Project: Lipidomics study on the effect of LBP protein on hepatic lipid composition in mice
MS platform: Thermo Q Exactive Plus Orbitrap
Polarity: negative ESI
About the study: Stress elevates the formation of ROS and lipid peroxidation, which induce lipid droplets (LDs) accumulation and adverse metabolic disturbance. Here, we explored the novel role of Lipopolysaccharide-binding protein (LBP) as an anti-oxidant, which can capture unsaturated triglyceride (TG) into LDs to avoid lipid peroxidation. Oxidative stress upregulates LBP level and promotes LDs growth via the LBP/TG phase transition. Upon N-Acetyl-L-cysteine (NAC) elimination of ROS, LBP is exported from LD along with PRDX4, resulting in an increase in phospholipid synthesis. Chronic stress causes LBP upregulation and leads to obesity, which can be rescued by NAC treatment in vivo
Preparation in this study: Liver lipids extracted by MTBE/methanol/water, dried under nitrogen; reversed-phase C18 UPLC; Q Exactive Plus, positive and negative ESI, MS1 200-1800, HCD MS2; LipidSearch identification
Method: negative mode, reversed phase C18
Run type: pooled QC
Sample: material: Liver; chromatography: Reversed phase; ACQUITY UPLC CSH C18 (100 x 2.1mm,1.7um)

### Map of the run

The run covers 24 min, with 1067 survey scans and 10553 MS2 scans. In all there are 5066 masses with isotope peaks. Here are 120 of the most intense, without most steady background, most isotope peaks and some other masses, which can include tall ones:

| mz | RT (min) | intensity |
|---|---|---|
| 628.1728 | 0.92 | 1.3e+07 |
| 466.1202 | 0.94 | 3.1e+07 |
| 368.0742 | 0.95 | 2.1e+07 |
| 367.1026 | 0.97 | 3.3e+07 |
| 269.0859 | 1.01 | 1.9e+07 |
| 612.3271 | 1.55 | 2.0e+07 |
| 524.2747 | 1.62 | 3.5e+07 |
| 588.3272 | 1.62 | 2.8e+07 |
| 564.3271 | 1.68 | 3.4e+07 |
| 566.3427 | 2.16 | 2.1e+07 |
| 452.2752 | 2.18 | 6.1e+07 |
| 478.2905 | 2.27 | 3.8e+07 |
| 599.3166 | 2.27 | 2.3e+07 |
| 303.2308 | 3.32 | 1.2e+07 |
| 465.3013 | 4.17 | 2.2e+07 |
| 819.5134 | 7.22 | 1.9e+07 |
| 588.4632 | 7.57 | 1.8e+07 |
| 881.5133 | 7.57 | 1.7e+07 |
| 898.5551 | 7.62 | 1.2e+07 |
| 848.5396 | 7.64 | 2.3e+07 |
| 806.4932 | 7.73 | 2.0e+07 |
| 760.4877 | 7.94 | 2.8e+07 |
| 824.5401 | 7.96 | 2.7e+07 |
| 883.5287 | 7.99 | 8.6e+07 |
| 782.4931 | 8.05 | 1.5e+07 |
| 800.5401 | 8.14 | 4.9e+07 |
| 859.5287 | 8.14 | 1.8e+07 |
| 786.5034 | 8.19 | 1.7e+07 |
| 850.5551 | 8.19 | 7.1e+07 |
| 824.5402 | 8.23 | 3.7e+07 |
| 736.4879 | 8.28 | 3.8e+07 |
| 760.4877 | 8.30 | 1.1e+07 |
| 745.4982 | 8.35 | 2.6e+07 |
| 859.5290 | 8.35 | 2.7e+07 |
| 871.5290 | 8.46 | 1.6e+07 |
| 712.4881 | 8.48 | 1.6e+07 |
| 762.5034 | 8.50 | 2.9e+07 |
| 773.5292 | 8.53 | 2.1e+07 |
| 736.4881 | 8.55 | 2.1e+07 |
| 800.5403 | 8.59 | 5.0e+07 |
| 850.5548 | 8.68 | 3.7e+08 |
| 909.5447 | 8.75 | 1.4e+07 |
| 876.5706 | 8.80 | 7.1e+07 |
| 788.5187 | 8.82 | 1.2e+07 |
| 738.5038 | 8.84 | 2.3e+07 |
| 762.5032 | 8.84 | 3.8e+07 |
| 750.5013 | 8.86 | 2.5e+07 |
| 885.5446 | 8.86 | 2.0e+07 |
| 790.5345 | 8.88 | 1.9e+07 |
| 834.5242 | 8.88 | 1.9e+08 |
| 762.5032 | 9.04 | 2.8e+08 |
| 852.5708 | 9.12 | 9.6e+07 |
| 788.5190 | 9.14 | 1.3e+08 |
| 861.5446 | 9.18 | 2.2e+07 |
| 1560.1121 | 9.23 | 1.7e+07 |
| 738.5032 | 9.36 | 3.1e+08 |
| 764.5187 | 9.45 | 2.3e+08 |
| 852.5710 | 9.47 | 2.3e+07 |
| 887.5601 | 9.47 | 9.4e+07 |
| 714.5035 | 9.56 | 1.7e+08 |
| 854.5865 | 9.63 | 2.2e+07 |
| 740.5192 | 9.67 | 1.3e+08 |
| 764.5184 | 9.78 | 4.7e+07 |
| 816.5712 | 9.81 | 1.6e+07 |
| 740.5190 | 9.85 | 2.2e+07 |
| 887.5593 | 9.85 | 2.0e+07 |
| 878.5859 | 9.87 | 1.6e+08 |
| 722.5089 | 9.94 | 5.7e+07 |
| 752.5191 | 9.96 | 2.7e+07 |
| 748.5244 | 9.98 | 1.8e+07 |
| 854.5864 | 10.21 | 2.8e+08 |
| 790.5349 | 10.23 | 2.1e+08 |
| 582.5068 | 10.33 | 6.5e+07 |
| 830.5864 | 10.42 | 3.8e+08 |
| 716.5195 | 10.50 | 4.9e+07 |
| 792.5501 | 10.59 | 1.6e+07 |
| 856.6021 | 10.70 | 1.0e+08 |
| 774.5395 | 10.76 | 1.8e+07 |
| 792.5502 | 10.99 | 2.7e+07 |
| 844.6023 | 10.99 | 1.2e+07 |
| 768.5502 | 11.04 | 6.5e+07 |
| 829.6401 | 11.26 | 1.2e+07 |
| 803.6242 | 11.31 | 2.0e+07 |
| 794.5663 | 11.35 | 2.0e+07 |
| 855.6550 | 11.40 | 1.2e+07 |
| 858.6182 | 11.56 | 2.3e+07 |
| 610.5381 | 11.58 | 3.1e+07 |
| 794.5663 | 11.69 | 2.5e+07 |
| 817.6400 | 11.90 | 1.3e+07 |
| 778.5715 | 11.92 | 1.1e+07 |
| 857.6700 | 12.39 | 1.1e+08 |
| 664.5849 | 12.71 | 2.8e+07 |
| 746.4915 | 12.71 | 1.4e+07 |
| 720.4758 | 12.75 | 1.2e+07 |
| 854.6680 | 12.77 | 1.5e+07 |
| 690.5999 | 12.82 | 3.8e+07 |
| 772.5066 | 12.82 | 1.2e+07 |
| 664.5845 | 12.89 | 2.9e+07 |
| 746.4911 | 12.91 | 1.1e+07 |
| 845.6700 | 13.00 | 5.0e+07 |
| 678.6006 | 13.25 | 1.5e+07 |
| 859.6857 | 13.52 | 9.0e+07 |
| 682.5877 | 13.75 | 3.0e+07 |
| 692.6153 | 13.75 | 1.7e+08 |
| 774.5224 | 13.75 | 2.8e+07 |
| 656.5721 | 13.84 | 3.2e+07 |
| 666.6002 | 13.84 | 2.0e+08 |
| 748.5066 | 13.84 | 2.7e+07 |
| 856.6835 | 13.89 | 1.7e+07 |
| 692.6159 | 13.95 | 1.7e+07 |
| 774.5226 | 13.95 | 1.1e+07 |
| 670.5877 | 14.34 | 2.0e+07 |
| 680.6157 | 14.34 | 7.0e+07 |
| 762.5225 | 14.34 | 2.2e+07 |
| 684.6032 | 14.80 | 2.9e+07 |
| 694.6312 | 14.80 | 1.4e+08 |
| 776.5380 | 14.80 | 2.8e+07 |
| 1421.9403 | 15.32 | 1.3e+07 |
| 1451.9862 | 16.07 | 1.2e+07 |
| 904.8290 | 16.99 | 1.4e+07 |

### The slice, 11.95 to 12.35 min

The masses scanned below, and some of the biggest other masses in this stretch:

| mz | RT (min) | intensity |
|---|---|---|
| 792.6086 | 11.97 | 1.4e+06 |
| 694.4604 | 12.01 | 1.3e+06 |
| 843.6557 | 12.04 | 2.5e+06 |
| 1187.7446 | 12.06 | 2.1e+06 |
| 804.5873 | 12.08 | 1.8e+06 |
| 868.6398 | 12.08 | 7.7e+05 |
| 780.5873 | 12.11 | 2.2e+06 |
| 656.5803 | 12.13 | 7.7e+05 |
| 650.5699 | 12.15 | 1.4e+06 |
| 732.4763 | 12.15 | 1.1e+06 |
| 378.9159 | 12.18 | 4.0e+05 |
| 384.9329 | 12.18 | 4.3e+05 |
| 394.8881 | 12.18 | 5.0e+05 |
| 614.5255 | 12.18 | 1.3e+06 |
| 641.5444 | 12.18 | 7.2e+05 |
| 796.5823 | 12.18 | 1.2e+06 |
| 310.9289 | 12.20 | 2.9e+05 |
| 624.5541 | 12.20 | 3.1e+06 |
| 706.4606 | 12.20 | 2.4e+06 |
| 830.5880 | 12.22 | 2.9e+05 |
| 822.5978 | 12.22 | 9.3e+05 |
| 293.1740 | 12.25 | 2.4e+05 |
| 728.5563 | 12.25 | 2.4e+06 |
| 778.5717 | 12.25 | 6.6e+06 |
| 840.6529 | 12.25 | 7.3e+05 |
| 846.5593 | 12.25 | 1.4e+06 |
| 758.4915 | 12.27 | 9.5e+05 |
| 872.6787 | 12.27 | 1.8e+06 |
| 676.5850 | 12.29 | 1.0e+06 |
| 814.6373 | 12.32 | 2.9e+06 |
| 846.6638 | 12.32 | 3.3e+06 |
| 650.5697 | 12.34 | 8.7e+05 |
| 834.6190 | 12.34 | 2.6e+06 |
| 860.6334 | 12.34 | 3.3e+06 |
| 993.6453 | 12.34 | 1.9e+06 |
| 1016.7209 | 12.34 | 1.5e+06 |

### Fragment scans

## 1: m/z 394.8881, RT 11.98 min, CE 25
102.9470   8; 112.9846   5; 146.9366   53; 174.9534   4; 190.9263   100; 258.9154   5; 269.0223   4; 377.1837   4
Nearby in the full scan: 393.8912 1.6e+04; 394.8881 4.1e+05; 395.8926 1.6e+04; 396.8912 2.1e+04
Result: Reads as inorganic or metal-containing ion.

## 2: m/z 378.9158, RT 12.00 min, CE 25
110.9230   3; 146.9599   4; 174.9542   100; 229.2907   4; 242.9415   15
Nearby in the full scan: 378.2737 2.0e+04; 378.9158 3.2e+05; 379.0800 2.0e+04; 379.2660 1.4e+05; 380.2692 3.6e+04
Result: Reads as inorganic or metal-containing ion.

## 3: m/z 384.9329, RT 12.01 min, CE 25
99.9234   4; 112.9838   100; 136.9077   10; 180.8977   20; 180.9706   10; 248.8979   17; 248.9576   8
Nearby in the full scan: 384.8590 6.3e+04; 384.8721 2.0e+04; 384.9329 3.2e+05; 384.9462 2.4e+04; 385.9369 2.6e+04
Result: Reads as inorganic or metal-containing ion.

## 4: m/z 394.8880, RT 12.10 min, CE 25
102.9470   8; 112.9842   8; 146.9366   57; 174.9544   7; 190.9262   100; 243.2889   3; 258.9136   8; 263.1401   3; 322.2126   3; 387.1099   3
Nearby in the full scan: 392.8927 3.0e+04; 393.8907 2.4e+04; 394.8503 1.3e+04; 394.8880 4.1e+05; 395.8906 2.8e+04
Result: Reads as inorganic or metal-containing ion.

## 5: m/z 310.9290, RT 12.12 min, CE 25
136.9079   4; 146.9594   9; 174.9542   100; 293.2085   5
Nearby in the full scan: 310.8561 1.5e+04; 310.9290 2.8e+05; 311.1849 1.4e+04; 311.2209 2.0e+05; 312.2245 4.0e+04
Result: Reads as inorganic or metal-containing ion.

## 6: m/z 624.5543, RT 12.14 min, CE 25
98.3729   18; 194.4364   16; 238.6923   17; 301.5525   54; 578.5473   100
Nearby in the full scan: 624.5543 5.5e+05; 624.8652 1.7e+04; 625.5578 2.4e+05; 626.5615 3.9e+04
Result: The ion is C38H74NO5-. A better scan would help confirm this. Some main peaks are unassigned, so the spectrum may be mixed.

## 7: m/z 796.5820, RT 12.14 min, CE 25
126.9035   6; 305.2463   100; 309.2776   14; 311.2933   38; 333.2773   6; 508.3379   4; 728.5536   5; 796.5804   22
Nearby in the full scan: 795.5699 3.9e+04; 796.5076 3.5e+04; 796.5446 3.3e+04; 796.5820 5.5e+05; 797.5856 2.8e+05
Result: phosphatidylethanolamine; PE 20:0_20:3; C45H84NO8P; [M-H]-. Double-bond positions are not determined.
Fragment ions:
305.2463: C20H33O2-
309.2776: C20H37O2-
311.2933: C20H39O2-
333.2773: C22H37O2-
508.3379: C25H51NO7P-
728.5536: C41H79NO7P-
796.5804: C45H83NO8P- (precursor)

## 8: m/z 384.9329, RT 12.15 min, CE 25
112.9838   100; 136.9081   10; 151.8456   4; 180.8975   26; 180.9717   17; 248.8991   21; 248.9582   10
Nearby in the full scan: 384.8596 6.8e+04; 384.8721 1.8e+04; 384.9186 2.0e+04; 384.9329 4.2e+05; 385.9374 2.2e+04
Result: Reads as inorganic or metal-containing ion.

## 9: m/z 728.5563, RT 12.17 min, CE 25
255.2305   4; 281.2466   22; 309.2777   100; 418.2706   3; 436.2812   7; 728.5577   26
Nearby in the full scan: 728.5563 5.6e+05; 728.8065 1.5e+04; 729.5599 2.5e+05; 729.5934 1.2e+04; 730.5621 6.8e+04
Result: [M-H]- of PE O-36:2, C41H80NO7P.
Fragment ions:
255.2305: C16H31O2-
281.2466: C18H33O2-
309.2777: C20H37O2-
436.2812: C21H43NO6P-
728.5577: C41H79NO7P- (precursor)

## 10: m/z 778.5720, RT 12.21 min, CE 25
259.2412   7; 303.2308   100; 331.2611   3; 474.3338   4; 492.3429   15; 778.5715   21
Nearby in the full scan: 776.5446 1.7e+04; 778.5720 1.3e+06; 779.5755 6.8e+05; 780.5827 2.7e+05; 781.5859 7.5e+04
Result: Ion C45H81NO7P-, likely [M-H]- of C45H82NO7P; structure open. Class: Glycerophospholipids.
Fragment ions:
259.2412: C19H31-
303.2308: C20H31O2-
492.3429: C25H51NO6P-
778.5715: C45H81NO7P- (precursor)

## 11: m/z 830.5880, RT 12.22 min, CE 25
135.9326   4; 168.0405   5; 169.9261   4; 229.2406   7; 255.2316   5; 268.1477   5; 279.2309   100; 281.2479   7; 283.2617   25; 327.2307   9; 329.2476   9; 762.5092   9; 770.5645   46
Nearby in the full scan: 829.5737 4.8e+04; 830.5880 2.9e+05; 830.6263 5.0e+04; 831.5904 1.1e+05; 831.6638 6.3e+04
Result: The fragments point to phosphatidylcholine: PC 18:0_18:2, C44H84NO8P, [M+HCOO]-.
Fragment ions:
255.2316: C16H31O2-
279.2309: C18H31O2-
283.2617: C18H35O2-
327.2307: C22H31O2-
770.5645: C43H81NO8P-

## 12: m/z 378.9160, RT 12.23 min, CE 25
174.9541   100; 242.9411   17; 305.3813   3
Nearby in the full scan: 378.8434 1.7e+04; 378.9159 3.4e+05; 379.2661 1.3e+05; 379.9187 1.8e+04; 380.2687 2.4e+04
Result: Reads as inorganic or metal-containing ion.

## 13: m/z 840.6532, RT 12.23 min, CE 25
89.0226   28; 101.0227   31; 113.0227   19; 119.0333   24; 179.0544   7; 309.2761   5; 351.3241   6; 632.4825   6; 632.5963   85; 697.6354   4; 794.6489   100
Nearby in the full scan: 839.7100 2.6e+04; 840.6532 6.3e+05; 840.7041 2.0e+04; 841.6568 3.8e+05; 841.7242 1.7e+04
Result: The ion is C48H90NO10-.

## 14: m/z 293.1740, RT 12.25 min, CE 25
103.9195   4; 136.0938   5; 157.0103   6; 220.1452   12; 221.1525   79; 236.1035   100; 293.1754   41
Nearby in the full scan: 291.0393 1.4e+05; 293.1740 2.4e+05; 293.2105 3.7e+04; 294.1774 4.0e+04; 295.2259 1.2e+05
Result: The ion is C17H25O4-.
Fragment ions:
220.1452: C14H20O2-•
221.1525: C14H21O2-
236.1035: C13H16O4-•
293.1754: C17H25O4- (precursor)

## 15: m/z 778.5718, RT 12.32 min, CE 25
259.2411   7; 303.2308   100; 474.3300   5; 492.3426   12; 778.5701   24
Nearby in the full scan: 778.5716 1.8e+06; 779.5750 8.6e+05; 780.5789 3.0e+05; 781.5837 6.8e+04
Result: Ion C45H81NO7P-, likely [M-H]- of C45H82NO7P; structure open. Class: Glycerophospholipids.
Fragment ions:
259.2411: C19H31-
303.2308: C20H31O2-
492.3426: C25H51NO6P-
778.5701: C45H81NO7P- (precursor)

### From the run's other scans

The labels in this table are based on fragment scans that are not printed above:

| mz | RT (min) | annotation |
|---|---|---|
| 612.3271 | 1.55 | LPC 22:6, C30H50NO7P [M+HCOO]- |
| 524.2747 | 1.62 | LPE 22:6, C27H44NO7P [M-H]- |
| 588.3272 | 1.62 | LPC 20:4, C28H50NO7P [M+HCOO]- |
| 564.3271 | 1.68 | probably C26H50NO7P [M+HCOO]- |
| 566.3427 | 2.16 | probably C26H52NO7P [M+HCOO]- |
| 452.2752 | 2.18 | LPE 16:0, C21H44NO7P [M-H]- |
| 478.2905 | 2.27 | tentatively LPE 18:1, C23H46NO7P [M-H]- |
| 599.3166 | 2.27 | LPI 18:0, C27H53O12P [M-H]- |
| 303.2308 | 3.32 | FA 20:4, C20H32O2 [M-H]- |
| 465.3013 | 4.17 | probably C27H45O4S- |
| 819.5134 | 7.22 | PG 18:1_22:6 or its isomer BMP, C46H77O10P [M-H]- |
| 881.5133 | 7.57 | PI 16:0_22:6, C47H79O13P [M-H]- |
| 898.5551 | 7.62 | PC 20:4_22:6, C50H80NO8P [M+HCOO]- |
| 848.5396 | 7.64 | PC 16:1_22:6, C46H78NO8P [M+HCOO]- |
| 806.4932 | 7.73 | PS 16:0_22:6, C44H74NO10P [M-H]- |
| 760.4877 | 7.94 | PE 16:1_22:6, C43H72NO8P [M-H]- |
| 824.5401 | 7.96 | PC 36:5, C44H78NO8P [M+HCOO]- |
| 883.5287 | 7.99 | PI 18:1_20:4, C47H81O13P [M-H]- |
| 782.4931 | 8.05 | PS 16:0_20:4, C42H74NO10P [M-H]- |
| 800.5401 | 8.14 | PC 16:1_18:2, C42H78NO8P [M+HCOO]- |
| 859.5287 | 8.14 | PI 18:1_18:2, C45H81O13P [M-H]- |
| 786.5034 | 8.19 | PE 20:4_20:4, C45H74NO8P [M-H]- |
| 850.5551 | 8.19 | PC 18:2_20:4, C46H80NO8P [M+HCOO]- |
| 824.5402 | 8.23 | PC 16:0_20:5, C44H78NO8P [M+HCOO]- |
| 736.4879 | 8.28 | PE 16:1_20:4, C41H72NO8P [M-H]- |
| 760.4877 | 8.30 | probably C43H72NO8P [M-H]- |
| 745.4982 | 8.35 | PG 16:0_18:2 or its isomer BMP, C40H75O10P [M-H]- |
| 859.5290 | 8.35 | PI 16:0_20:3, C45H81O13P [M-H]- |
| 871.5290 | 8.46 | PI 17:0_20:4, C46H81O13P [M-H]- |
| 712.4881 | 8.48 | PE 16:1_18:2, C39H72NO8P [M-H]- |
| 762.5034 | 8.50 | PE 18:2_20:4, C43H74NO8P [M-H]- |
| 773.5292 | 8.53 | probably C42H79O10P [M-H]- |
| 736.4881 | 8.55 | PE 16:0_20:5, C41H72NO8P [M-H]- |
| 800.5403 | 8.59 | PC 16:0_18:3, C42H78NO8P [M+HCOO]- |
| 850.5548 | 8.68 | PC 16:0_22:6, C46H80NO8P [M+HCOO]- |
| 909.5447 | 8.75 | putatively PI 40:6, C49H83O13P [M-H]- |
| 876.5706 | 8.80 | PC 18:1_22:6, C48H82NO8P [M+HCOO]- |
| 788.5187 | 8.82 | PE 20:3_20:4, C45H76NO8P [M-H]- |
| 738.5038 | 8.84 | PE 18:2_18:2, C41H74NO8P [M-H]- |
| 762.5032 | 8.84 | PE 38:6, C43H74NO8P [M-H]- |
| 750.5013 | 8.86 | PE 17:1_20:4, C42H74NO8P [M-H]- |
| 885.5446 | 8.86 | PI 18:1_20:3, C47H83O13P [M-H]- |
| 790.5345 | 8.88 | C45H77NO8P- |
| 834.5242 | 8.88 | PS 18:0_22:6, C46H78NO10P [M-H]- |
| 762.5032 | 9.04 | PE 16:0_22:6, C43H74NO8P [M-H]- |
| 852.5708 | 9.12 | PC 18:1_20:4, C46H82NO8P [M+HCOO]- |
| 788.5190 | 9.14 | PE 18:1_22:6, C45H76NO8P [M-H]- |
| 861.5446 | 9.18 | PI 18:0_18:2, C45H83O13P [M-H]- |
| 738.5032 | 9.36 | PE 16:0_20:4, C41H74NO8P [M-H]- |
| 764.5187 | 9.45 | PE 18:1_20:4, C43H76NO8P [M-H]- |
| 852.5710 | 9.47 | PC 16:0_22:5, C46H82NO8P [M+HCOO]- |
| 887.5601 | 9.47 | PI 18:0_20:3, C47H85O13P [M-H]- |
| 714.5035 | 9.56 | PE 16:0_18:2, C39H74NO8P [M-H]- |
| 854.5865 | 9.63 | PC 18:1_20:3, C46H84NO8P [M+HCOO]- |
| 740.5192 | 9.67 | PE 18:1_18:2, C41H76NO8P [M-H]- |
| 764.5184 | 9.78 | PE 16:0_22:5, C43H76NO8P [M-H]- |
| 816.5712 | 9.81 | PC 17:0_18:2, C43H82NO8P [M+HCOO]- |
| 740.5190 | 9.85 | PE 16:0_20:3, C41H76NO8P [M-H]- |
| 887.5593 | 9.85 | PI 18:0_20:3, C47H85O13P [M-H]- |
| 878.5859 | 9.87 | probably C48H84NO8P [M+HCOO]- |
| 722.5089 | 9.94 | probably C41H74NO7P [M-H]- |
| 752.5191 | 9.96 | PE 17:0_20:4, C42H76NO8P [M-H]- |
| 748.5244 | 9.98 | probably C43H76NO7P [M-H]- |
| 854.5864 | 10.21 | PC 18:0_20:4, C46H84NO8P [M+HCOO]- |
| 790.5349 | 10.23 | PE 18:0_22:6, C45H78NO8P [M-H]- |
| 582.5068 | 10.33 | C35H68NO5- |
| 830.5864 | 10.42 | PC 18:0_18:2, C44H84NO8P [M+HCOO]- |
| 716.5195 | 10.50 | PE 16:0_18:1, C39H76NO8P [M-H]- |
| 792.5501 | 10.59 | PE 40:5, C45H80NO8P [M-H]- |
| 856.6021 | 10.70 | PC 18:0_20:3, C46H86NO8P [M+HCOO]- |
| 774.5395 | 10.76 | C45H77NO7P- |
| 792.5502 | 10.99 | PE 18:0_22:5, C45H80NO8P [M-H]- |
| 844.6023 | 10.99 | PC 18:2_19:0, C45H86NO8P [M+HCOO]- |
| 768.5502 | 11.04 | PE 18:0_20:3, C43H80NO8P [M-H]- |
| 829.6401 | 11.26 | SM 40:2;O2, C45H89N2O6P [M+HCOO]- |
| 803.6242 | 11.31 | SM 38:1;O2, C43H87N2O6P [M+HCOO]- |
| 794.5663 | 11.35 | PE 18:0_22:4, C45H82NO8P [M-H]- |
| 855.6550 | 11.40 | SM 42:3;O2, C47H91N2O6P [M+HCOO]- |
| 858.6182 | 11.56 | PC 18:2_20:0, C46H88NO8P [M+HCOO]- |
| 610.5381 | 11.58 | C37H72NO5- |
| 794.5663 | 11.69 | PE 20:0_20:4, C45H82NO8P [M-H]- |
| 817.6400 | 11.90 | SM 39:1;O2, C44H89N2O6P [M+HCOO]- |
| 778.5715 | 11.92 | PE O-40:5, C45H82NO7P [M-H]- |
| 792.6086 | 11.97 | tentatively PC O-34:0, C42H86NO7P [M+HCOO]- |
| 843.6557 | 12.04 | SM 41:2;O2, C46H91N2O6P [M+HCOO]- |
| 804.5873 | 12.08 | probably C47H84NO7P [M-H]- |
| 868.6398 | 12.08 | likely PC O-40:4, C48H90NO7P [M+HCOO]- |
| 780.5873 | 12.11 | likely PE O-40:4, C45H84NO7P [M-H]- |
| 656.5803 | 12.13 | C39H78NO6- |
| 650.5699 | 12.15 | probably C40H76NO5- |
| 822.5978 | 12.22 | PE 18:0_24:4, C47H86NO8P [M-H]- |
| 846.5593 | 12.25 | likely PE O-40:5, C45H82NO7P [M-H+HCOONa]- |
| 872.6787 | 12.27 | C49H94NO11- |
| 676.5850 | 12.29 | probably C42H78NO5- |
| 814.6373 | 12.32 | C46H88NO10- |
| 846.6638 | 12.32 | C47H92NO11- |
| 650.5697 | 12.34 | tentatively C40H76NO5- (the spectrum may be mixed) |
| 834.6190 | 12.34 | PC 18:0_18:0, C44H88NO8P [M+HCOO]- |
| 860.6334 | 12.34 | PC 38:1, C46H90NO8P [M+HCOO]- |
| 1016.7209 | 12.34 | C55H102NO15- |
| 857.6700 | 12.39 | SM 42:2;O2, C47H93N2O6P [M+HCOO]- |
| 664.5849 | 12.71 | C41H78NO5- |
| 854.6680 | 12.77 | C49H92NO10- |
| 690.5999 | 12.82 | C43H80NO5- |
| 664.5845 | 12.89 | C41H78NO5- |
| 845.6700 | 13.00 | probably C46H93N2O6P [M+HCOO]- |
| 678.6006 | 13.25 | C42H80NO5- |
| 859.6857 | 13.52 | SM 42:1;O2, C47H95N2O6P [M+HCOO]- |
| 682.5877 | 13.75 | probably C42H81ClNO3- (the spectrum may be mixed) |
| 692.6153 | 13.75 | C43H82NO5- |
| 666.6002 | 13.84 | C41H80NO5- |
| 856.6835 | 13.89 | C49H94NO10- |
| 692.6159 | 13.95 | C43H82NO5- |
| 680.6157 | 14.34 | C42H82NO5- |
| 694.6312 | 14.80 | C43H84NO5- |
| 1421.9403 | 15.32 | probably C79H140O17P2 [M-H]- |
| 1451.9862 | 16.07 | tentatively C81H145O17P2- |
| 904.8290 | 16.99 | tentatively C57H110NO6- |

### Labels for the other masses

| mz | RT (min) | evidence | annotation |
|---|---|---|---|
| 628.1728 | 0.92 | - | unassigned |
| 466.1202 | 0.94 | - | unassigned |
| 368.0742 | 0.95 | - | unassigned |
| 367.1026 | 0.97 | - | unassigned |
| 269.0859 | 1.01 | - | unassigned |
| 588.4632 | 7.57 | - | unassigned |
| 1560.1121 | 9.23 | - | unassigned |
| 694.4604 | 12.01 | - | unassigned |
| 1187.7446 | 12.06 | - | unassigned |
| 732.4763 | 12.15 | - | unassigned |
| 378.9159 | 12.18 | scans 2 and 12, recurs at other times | probably an inorganic or metal-containing ion (perhaps background, or a peak's tail) |
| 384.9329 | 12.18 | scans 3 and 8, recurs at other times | probably an inorganic or metal-containing ion (perhaps background, or a peak's tail) |
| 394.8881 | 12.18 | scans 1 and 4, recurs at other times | probably an inorganic or metal-containing ion (perhaps background, or a peak's tail) |
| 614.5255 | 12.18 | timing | probably [M+Cl]- of the molecule that gives 624.5541 (C37H73NO3) |
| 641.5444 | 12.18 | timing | probably [M+NO3]- of the molecule that gives 624.5541 (C37H73NO3) |
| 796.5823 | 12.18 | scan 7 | PE 20:0_20:3, C45H84NO8P [M-H]- |
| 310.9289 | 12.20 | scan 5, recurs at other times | probably an inorganic or metal-containing ion (perhaps background, or a peak's tail) |
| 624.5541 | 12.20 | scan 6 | probably C38H74NO5- (the spectrum may be mixed), which with 614.5255 and 641.5444 fits [M+HCOO]- of C37H73NO3 |
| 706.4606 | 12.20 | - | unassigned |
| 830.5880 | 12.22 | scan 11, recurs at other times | PC 18:0_18:2, C44H84NO8P [M+HCOO]- (perhaps background, or a peak's tail) |
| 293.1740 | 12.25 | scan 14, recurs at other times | C17H25O4- (perhaps background, or a peak's tail) |
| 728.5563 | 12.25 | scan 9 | PE O-36:2, C41H80NO7P [M-H]- |
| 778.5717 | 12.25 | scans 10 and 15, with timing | probably [M-H]- of the molecule that gives 846.5593 (likely PE O-40:5) |
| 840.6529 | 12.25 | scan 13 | probably C48H90NO10- |
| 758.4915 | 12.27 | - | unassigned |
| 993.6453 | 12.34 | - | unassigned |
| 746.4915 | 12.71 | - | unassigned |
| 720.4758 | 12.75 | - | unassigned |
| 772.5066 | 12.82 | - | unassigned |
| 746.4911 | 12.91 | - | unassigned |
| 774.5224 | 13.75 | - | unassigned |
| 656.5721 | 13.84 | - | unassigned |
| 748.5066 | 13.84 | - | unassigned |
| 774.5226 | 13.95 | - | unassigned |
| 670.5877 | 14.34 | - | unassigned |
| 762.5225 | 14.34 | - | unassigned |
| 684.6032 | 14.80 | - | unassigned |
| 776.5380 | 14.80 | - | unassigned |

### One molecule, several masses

- At 12.20 min, 3 masses probably come from one molecule, C37H73NO3: 624.5541 [M+HCOO]-, 614.5255 [M+Cl]- and 641.5444 [M+NO3]-.
- At 12.25 min, 2 masses probably come from one molecule, likely PE O-40:5 (C45H82NO7P): 846.5593 [M-H+HCOONa]- and 778.5717 [M-H]-.